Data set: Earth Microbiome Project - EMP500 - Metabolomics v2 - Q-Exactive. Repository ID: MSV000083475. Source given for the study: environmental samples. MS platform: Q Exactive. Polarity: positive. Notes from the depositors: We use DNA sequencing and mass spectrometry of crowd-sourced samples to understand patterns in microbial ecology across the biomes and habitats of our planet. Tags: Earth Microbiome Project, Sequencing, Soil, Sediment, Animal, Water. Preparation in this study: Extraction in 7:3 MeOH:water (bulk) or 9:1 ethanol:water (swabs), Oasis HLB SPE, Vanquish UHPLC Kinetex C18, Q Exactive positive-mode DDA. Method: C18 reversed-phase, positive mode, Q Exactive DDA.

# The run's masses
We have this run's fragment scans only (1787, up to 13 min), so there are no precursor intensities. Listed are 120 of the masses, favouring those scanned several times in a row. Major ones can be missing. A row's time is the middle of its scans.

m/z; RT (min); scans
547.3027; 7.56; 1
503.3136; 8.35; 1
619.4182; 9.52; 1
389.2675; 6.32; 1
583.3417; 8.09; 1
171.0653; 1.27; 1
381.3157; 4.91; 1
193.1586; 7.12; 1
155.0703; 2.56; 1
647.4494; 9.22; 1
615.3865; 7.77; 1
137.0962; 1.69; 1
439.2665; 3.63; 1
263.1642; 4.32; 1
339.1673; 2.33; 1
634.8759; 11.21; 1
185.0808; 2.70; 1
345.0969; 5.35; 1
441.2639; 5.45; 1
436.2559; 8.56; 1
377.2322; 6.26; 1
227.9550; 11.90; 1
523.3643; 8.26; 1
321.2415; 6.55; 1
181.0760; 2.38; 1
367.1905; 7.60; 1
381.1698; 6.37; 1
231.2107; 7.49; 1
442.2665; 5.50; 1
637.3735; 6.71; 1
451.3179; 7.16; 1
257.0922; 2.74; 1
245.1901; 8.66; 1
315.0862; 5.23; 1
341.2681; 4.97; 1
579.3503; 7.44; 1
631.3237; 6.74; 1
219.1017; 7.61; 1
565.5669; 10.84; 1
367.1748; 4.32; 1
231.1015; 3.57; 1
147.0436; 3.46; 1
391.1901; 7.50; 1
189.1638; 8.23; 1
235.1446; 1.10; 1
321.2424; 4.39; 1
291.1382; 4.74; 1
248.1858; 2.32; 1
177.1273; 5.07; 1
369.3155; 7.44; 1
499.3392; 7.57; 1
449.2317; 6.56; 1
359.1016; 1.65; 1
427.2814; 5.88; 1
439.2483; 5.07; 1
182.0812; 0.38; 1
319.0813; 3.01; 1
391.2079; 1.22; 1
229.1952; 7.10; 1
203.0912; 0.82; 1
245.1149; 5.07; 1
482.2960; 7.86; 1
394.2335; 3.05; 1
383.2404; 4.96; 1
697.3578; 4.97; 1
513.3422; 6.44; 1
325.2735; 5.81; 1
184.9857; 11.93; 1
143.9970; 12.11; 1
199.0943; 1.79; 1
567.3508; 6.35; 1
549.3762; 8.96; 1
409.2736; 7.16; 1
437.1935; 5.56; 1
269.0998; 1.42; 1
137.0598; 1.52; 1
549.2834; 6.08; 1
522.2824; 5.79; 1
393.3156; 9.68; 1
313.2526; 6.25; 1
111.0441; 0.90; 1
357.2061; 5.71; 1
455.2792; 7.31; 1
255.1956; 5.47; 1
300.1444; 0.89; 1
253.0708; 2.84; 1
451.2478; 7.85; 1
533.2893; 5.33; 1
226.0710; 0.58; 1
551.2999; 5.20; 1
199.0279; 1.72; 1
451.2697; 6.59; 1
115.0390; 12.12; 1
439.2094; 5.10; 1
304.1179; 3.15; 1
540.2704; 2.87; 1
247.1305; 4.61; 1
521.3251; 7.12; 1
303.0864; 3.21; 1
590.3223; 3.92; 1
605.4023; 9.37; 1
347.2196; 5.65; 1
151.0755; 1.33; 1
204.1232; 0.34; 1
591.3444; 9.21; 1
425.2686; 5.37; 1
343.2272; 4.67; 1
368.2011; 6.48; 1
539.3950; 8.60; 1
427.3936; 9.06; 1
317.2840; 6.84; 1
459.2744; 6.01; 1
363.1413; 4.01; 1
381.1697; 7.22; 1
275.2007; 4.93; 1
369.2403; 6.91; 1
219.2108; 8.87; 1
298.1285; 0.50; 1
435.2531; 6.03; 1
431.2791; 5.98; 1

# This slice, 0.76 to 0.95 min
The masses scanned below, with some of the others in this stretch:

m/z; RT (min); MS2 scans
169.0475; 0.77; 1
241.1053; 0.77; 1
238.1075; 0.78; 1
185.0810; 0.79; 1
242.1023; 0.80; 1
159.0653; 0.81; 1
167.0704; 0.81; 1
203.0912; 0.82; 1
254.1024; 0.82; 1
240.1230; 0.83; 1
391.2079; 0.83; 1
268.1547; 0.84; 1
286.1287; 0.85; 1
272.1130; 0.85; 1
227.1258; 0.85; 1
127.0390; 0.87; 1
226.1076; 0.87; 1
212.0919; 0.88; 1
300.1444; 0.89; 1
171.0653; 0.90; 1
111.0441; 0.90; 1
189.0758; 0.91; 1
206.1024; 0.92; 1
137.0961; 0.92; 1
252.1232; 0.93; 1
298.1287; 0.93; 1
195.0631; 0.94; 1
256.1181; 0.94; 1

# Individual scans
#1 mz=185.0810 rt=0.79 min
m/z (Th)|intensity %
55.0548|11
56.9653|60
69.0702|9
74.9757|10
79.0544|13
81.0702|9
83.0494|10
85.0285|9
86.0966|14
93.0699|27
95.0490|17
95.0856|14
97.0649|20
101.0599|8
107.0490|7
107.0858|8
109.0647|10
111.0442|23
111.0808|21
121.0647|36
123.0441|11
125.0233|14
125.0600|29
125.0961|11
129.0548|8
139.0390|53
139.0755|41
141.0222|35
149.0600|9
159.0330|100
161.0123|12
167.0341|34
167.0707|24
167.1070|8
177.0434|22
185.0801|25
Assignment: Precursor loses CH2O2 to 139.0755, C2H6O to 139.0390, C2H4O2 to 125.0600, CH2O2 + H2O to 121.0647. Fragments with one fitting formula: 167.0707 C9H11O3+, 139.0755 C8H11O2+, 139.0390 C7H7O3+, 129.0548 C6H9O3+, 125.0961 C8H13O+, 125.0600 C7H9O2+, 125.0233 C6H5O3+, 123.0441 C7H7O2+, 121.0647 C8H9O+, 111.0808 C7H11O+, 111.0442 C6H7O2+, 109.0647 C7H9O+, 107.0858 C8H11+, 107.0490 C7H7O+, 101.0599 C5H9O2+, 97.0649 C6H9O+, 95.0856 C7H11+, 95.0490 C6H7O+, 93.0699 C7H9+, 85.0285 C4H5O2+, 83.0494 C5H7O+, 81.0702 C6H9+, 79.0544 C6H7+, 69.0702 C5H9+. Formula: undetermined. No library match.

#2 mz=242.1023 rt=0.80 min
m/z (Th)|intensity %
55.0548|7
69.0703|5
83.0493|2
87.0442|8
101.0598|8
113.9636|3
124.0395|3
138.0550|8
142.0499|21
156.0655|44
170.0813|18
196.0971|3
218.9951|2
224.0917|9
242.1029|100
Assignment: Ion formula C11H16NO5+; adduct and structure open. Estimated probability 0.99.
Fragment ions: 55.0548 = C4H7+; 69.0703 = C5H9+; 83.0493 = C5H7O+; 87.0442 = C4H7O2+; 101.0598 = C5H9O2+; 124.0395 = C6H6NO2+; 138.0550 = C7H8NO2+; 142.0499 = C6H8NO3+; 156.0655 = C7H10NO3+; 170.0813 = C8H12NO3+; 196.0971 = C10H14NO3+; 224.0917 = C11H14NO4+; 242.1029 = C11H16NO5+ precursor

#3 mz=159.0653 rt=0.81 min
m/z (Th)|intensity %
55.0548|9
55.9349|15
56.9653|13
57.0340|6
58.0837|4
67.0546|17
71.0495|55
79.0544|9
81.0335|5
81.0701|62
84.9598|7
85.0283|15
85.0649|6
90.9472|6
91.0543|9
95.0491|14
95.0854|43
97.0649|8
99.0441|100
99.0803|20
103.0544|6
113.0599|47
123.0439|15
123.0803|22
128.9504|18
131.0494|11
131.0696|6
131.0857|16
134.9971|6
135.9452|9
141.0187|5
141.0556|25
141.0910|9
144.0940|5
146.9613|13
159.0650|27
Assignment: Ion formula C7H11O4+; adduct and structure open. Estimated probability 1.00.
Fragment ions: 55.0548 = C4H7+; 57.0340 = C3H5O+; 67.0546 = C5H7+; 71.0495 = C4H7O+; 79.0544 = C6H7+; 81.0335 = C5H5O+; 81.0701 = C6H9+; 85.0283 = C4H5O2+; 85.0649 = C5H9O+; 95.0491 = C6H7O+; 97.0649 = C6H9O+; 99.0441 = C5H7O2+; 113.0599 = C6H9O2+; 123.0439 = C7H7O2+; 131.0696 = C6H11O3+; 141.0556 = C7H9O3+; 159.0650 = C7H11O4+ precursor

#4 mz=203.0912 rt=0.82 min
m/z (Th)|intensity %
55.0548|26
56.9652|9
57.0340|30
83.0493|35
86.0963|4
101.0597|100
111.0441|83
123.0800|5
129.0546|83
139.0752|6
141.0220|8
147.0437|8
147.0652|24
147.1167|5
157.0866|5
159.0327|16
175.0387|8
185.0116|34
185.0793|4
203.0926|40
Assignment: Ion formula C9H15O5+; adduct and structure open. Estimated probability 1.00.
Fragment ions: 55.0548 = C4H7+; 57.0340 = C3H5O+; 83.0493 = C5H7O+; 101.0597 = C5H9O2+; 111.0441 = C6H7O2+; 123.0800 = C8H11O+; 129.0546 = C6H9O3+; 139.0752 = C8H11O2+; 147.0652 = C6H11O4+; 157.0866 = C8H13O3+; 203.0926 = C9H15O5+ precursor
Chance of each structure: 6-(2,3-dihydroxypropoxy)-6-oxohexanoic acid, O=C(O)CCCCC(=O)OCC(O)CO as [M+H-H2O]+ 0.09; 6-(oxiran-2-ylmethoxy)-6-oxohexanoic acid, O=C(O)CCCCC(=O)OCC1CO1 as [M+H]+ 0.03; O=C1CCCCC(=O)OCC(O)CO1 as [M+H]+ (in silico) 0.03; other 0.85

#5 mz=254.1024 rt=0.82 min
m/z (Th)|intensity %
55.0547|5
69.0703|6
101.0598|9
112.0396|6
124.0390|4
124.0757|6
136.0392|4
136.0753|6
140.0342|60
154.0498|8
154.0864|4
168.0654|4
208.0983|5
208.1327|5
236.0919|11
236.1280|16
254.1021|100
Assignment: Ion formula C12H16NO5+; adduct and structure open. Estimated probability 0.99.
Fragment ions: 55.0547 = C4H7+; 69.0703 = C5H9+; 101.0598 = C5H9O2+; 112.0396 = C5H6NO2+; 124.0390 = C6H6NO2+; 124.0757 = C7H10NO+; 136.0392 = C7H6NO2+; 136.0753 = C8H10NO+; 140.0342 = C6H6NO3+; 154.0498 = C7H8NO3+; 154.0864 = C8H12NO2+; 168.0654 = C8H10NO3+; 236.0919 = C12H14NO4+; 254.1021 = C12H16NO5+ precursor

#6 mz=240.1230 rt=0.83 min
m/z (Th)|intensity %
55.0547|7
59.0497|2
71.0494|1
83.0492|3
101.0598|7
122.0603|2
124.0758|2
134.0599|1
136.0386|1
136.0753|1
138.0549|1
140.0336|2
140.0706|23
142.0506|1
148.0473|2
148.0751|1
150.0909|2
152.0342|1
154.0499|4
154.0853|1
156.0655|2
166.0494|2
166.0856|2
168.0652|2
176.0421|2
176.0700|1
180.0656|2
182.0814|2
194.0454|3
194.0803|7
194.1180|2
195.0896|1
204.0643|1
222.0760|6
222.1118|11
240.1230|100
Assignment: Ion C12H18NO4+, likely [M+H]+ of C12H17NO4; structure open. Estimated probability 0.84.
Fragment ions: 55.0547 = C4H7+; 59.0497 = C3H7O+; 71.0494 = C4H7O+; 83.0492 = C5H7O+; 101.0598 = C5H9O2+; 122.0603 = C7H8NO+; 124.0758 = C7H10NO+; 134.0599 = C8H8NO+; 136.0386 = C7H6NO2+; 136.0753 = C8H10NO+; 138.0549 = C7H8NO2+; 140.0336 = C6H6NO3+; 140.0706 = C7H10NO2+; 142.0506 = C6H8NO3+; 148.0751 = C9H10NO+; 150.0909 = C9H12NO+; 152.0342 = C7H6NO3+; 154.0499 = C7H8NO3+; 154.0853 = C8H12NO2+; 156.0655 = C7H10NO3+; 166.0494 = C8H8NO3+; 166.0856 = C9H12NO2+; 168.0652 = C8H10NO3+; 176.0700 = C10H10NO2+; 180.0656 = C9H10NO3+; 182.0814 = C9H12NO3+; 194.0803 = C10H12NO3+; 194.1180 = C11H16NO2+; 222.1118 = C12H16NO3+; 240.1230 = C12H18NO4+ precursor

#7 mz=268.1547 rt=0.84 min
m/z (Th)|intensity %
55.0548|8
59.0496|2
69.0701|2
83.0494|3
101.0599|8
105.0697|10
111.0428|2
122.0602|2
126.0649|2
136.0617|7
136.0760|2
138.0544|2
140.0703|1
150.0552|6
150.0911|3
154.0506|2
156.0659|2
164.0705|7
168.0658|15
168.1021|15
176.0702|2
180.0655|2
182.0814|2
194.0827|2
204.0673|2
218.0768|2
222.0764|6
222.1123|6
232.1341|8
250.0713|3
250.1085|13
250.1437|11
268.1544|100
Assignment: Ion C14H22NO4+, likely [M+H]+ of C14H21NO4; structure open. Estimated probability 0.76.
Fragment ions: 55.0548 = C4H7+; 59.0496 = C3H7O+; 69.0701 = C5H9+; 83.0494 = C5H7O+; 101.0599 = C5H9O2+; 105.0697 = C8H9+; 122.0602 = C7H8NO+; 136.0760 = C8H10NO+; 138.0544 = C7H8NO2+; 140.0703 = C7H10NO2+; 150.0552 = C8H8NO2+; 150.0911 = C9H12NO+; 154.0506 = C7H8NO3+; 156.0659 = C7H10NO3+; 164.0705 = C9H10NO2+; 168.0658 = C8H10NO3+; 168.1021 = C9H14NO2+; 180.0655 = C9H10NO3+; 182.0814 = C9H12NO3+; 222.1123 = C12H16NO3+; 232.1341 = C14H18NO2+; 250.1437 = C14H20NO3+; 268.1544 = C14H22NO4+ precursor

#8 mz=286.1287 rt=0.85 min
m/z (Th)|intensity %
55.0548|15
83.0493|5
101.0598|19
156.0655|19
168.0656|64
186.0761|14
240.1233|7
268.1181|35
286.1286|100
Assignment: Ion C13H20NO6+, likely [M+H]+ of C13H19NO6; structure open. Estimated probability 0.88.
Fragment ions: 55.0548 = C4H7+; 83.0493 = C5H7O+; 101.0598 = C5H9O2+; 156.0655 = C7H10NO3+; 168.0656 = C8H10NO3+; 186.0761 = C8H12NO4+; 240.1233 = C12H18NO4+; 268.1181 = C13H18NO5+; 286.1286 = C13H20NO6+ precursor

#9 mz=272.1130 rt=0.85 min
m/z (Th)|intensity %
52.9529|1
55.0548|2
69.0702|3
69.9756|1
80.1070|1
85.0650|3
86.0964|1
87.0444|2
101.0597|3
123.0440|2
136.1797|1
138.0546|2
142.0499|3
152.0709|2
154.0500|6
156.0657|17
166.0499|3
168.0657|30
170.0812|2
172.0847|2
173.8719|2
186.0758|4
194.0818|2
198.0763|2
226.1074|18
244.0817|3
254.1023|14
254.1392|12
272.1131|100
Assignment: Ion C12H18NO6+, likely [M+H]+ of C12H17NO6; structure open. Estimated probability 0.72.
Fragment ions: 55.0548 = C4H7+; 69.0702 = C5H9+; 85.0650 = C5H9O+; 86.0964 = C5H12N+; 87.0444 = C4H7O2+; 101.0597 = C5H9O2+; 123.0440 = C7H7O2+; 138.0546 = C7H8NO2+; 142.0499 = C6H8NO3+; 152.0709 = C8H10NO2+; 154.0500 = C7H8NO3+; 156.0657 = C7H10NO3+; 166.0499 = C8H8NO3+; 168.0657 = C8H10NO3+; 170.0812 = C8H12NO3+; 186.0758 = C8H12NO4+; 194.0818 = C10H12NO3+; 198.0763 = C9H12NO4+; 226.1074 = C11H16NO4+; 244.0817 = C10H14NO6+; 254.1023 = C12H16NO5+; 272.1131 = C12H18NO6+ precursor
Chance of each structure for C12H17NO6 [M+H]+: CC(C)C(NC=C1C(=O)OC(C)(C)OC1=O)C(=O)O 0.11; COC1=C(N2C(=O)CCC2O)CC(O)(CO)CC1=O (in silico) 0.04; other 0.85

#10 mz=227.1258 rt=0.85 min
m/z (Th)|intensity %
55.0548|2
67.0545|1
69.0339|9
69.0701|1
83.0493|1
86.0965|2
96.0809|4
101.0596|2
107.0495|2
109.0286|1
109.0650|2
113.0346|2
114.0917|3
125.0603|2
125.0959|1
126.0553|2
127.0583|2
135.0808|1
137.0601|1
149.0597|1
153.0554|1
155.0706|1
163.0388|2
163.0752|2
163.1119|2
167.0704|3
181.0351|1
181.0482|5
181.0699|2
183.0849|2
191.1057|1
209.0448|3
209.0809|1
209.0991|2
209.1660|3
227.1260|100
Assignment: Precursor loses 2 H2O to 191.1057. Fragments with one fitting formula: 167.0704 C9H11O3+, 155.0706 C8H11O3+, 125.0959 C8H13O+, 101.0596 C5H9O2+, 96.0809 C6H10N+, 86.0965 C5H12N+, 69.0701 C5H9+. Formula: undetermined. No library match.

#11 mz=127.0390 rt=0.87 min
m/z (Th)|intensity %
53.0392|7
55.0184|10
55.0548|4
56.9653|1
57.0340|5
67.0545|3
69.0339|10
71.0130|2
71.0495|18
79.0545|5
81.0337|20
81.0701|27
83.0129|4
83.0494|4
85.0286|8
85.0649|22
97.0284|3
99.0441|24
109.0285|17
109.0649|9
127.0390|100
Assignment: Ion formula C6H7O3+; adduct and structure open. Estimated probability 0.99.
Fragment ions: 53.0392 = C4H5+; 55.0184 = C3H3O+; 55.0548 = C4H7+; 57.0340 = C3H5O+; 69.0339 = C4H5O+; 71.0130 = C3H3O2+; 71.0495 = C4H7O+; 81.0337 = C5H5O+; 83.0129 = C4H3O2+; 83.0494 = C5H7O+; 85.0286 = C4H5O2+; 97.0284 = C5H5O2+; 99.0441 = C5H7O2+; 109.0285 = C6H5O2+; 127.0390 = C6H7O3+ precursor

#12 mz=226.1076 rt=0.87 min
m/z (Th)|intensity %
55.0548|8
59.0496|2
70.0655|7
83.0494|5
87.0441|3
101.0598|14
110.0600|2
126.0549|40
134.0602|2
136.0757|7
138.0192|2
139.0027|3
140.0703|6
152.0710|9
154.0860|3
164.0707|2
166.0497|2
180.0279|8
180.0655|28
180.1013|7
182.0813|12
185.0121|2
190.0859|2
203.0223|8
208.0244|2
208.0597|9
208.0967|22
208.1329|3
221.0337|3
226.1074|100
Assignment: Ion formula C11H16NO4+; adduct and structure open. Estimated probability 1.00.
Fragment ions: 55.0548 = C4H7+; 59.0496 = C3H7O+; 70.0655 = C4H8N+; 83.0494 = C5H7O+; 87.0441 = C4H7O2+; 101.0598 = C5H9O2+; 110.0600 = C6H8NO+; 126.0549 = C6H8NO2+; 134.0602 = C8H8NO+; 136.0757 = C8H10NO+; 138.0192 = C6H4NO3+; 140.0703 = C7H10NO2+; 152.0710 = C8H10NO2+; 154.0860 = C8H12NO2+; 164.0707 = C9H10NO2+; 166.0497 = C8H8NO3+; 180.0655 = C9H10NO3+; 180.1013 = C10H14NO2+; 182.0813 = C9H12NO3+; 190.0859 = C11H12NO2+; 208.0967 = C11H14NO3+; 226.1074 = C11H16NO4+ precursor

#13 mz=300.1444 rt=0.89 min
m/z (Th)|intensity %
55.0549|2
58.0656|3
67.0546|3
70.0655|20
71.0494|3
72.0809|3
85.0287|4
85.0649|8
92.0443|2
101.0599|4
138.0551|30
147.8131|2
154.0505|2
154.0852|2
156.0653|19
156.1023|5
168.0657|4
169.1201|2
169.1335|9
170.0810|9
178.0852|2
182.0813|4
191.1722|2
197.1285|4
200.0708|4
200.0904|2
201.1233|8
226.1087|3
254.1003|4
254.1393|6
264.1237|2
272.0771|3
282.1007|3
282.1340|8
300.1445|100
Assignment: Ion formula probably C14H22NO6+. Estimated probability 0.66.
Fragment ions: 55.0549 = C4H7+; 58.0656 = C3H8N+; 67.0546 = C5H7+; 70.0655 = C4H8N+; 71.0494 = C4H7O+; 72.0809 = C4H10N+; 85.0287 = C4H5O2+; 85.0649 = C5H9O+; 101.0599 = C5H9O2+; 138.0551 = C7H8NO2+; 154.0505 = C7H8NO3+; 156.0653 = C7H10NO3+; 156.1023 = C8H14NO2+; 168.0657 = C8H10NO3+; 170.0810 = C8H12NO3+; 182.0813 = C9H12NO3+; 200.0708 = C12H10NO2+; 254.1393 = C13H20NO4+; 264.1237 = C14H18NO4+; 282.1340 = C14H20NO5+; 300.1445 = C14H22NO6+ precursor

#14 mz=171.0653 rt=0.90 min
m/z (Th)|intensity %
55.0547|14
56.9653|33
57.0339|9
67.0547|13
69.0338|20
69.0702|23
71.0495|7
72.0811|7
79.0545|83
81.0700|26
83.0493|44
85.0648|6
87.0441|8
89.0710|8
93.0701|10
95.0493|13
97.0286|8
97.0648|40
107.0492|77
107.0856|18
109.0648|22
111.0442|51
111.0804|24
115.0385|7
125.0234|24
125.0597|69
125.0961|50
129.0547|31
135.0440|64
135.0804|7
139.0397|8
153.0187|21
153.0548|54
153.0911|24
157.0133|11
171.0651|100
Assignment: Ion C8H11O4+, likely [M+H]+ of C8H10O4; structure open. Estimated probability 0.75.
Fragment ions: 55.0547 = C4H7+; 57.0339 = C3H5O+; 67.0547 = C5H7+; 69.0338 = C4H5O+; 69.0702 = C5H9+; 71.0495 = C4H7O+; 79.0545 = C6H7+; 81.0700 = C6H9+; 83.0493 = C5H7O+; 85.0648 = C5H9O+; 87.0441 = C4H7O2+; 93.0701 = C7H9+; 95.0493 = C6H7O+; 97.0286 = C5H5O2+; 97.0648 = C6H9O+; 107.0492 = C7H7O+; 109.0648 = C7H9O+; 111.0442 = C6H7O2+; 115.0385 = C5H7O3+; 125.0234 = C6H5O3+; 125.0597 = C7H9O2+; 129.0547 = C6H9O3+; 135.0440 = C8H7O2+; 139.0397 = C7H7O3+; 153.0548 = C8H9O3+; 171.0651 = C8H11O4+ precursor

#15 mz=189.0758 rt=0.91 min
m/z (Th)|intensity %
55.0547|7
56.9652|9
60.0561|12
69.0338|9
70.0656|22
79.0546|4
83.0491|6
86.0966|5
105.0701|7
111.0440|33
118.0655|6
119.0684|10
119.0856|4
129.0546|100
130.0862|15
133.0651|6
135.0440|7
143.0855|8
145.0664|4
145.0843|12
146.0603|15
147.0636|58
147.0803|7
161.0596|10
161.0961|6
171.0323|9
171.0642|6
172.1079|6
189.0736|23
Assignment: Precursor loses C2H4O2 to 129.0546. Fragments with one fitting formula: 129.0546 C6H9O3+, 118.0655 C8H8N+, 111.0440 C6H7O2+, 83.0491 C5H7O+, 70.0656 C4H8N+, 69.0338 C4H5O+, 55.0547 C4H7+. Formula: undetermined. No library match.

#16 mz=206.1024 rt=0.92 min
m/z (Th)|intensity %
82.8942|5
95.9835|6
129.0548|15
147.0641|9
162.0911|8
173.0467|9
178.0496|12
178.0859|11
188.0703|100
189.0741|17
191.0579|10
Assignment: Ion formula C8H16NO5+; adduct and structure open. This ion alone may not settle the call.

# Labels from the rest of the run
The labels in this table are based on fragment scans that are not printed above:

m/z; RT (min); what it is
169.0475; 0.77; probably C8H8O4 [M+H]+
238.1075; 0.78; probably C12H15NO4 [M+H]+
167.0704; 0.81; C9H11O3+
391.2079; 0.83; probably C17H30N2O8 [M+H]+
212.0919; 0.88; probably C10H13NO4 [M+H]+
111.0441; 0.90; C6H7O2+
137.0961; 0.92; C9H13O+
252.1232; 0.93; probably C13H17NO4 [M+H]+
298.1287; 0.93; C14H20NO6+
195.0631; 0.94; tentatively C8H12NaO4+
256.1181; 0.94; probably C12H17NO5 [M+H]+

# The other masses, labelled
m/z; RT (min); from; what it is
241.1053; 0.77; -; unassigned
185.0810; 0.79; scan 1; unassigned
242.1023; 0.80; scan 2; C11H16NO5+
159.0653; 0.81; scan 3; C7H11O4+
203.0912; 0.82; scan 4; C9H15O5+
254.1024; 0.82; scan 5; C12H16NO5+
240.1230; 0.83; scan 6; probably C12H17NO4 [M+H]+
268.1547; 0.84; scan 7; probably C14H21NO4 [M+H]+
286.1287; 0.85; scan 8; probably C13H19NO6 [M+H]+
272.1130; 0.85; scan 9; probably C12H17NO6 [M+H]+
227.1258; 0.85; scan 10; unassigned
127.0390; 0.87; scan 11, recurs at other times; C6H7O3+ (perhaps background, or a peak's tail)
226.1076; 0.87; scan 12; C11H16NO4+
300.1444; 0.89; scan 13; tentatively C14H22NO6+
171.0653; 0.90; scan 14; probably C8H10O4 [M+H]+
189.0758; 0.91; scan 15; unassigned
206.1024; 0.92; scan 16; probably C8H16NO5+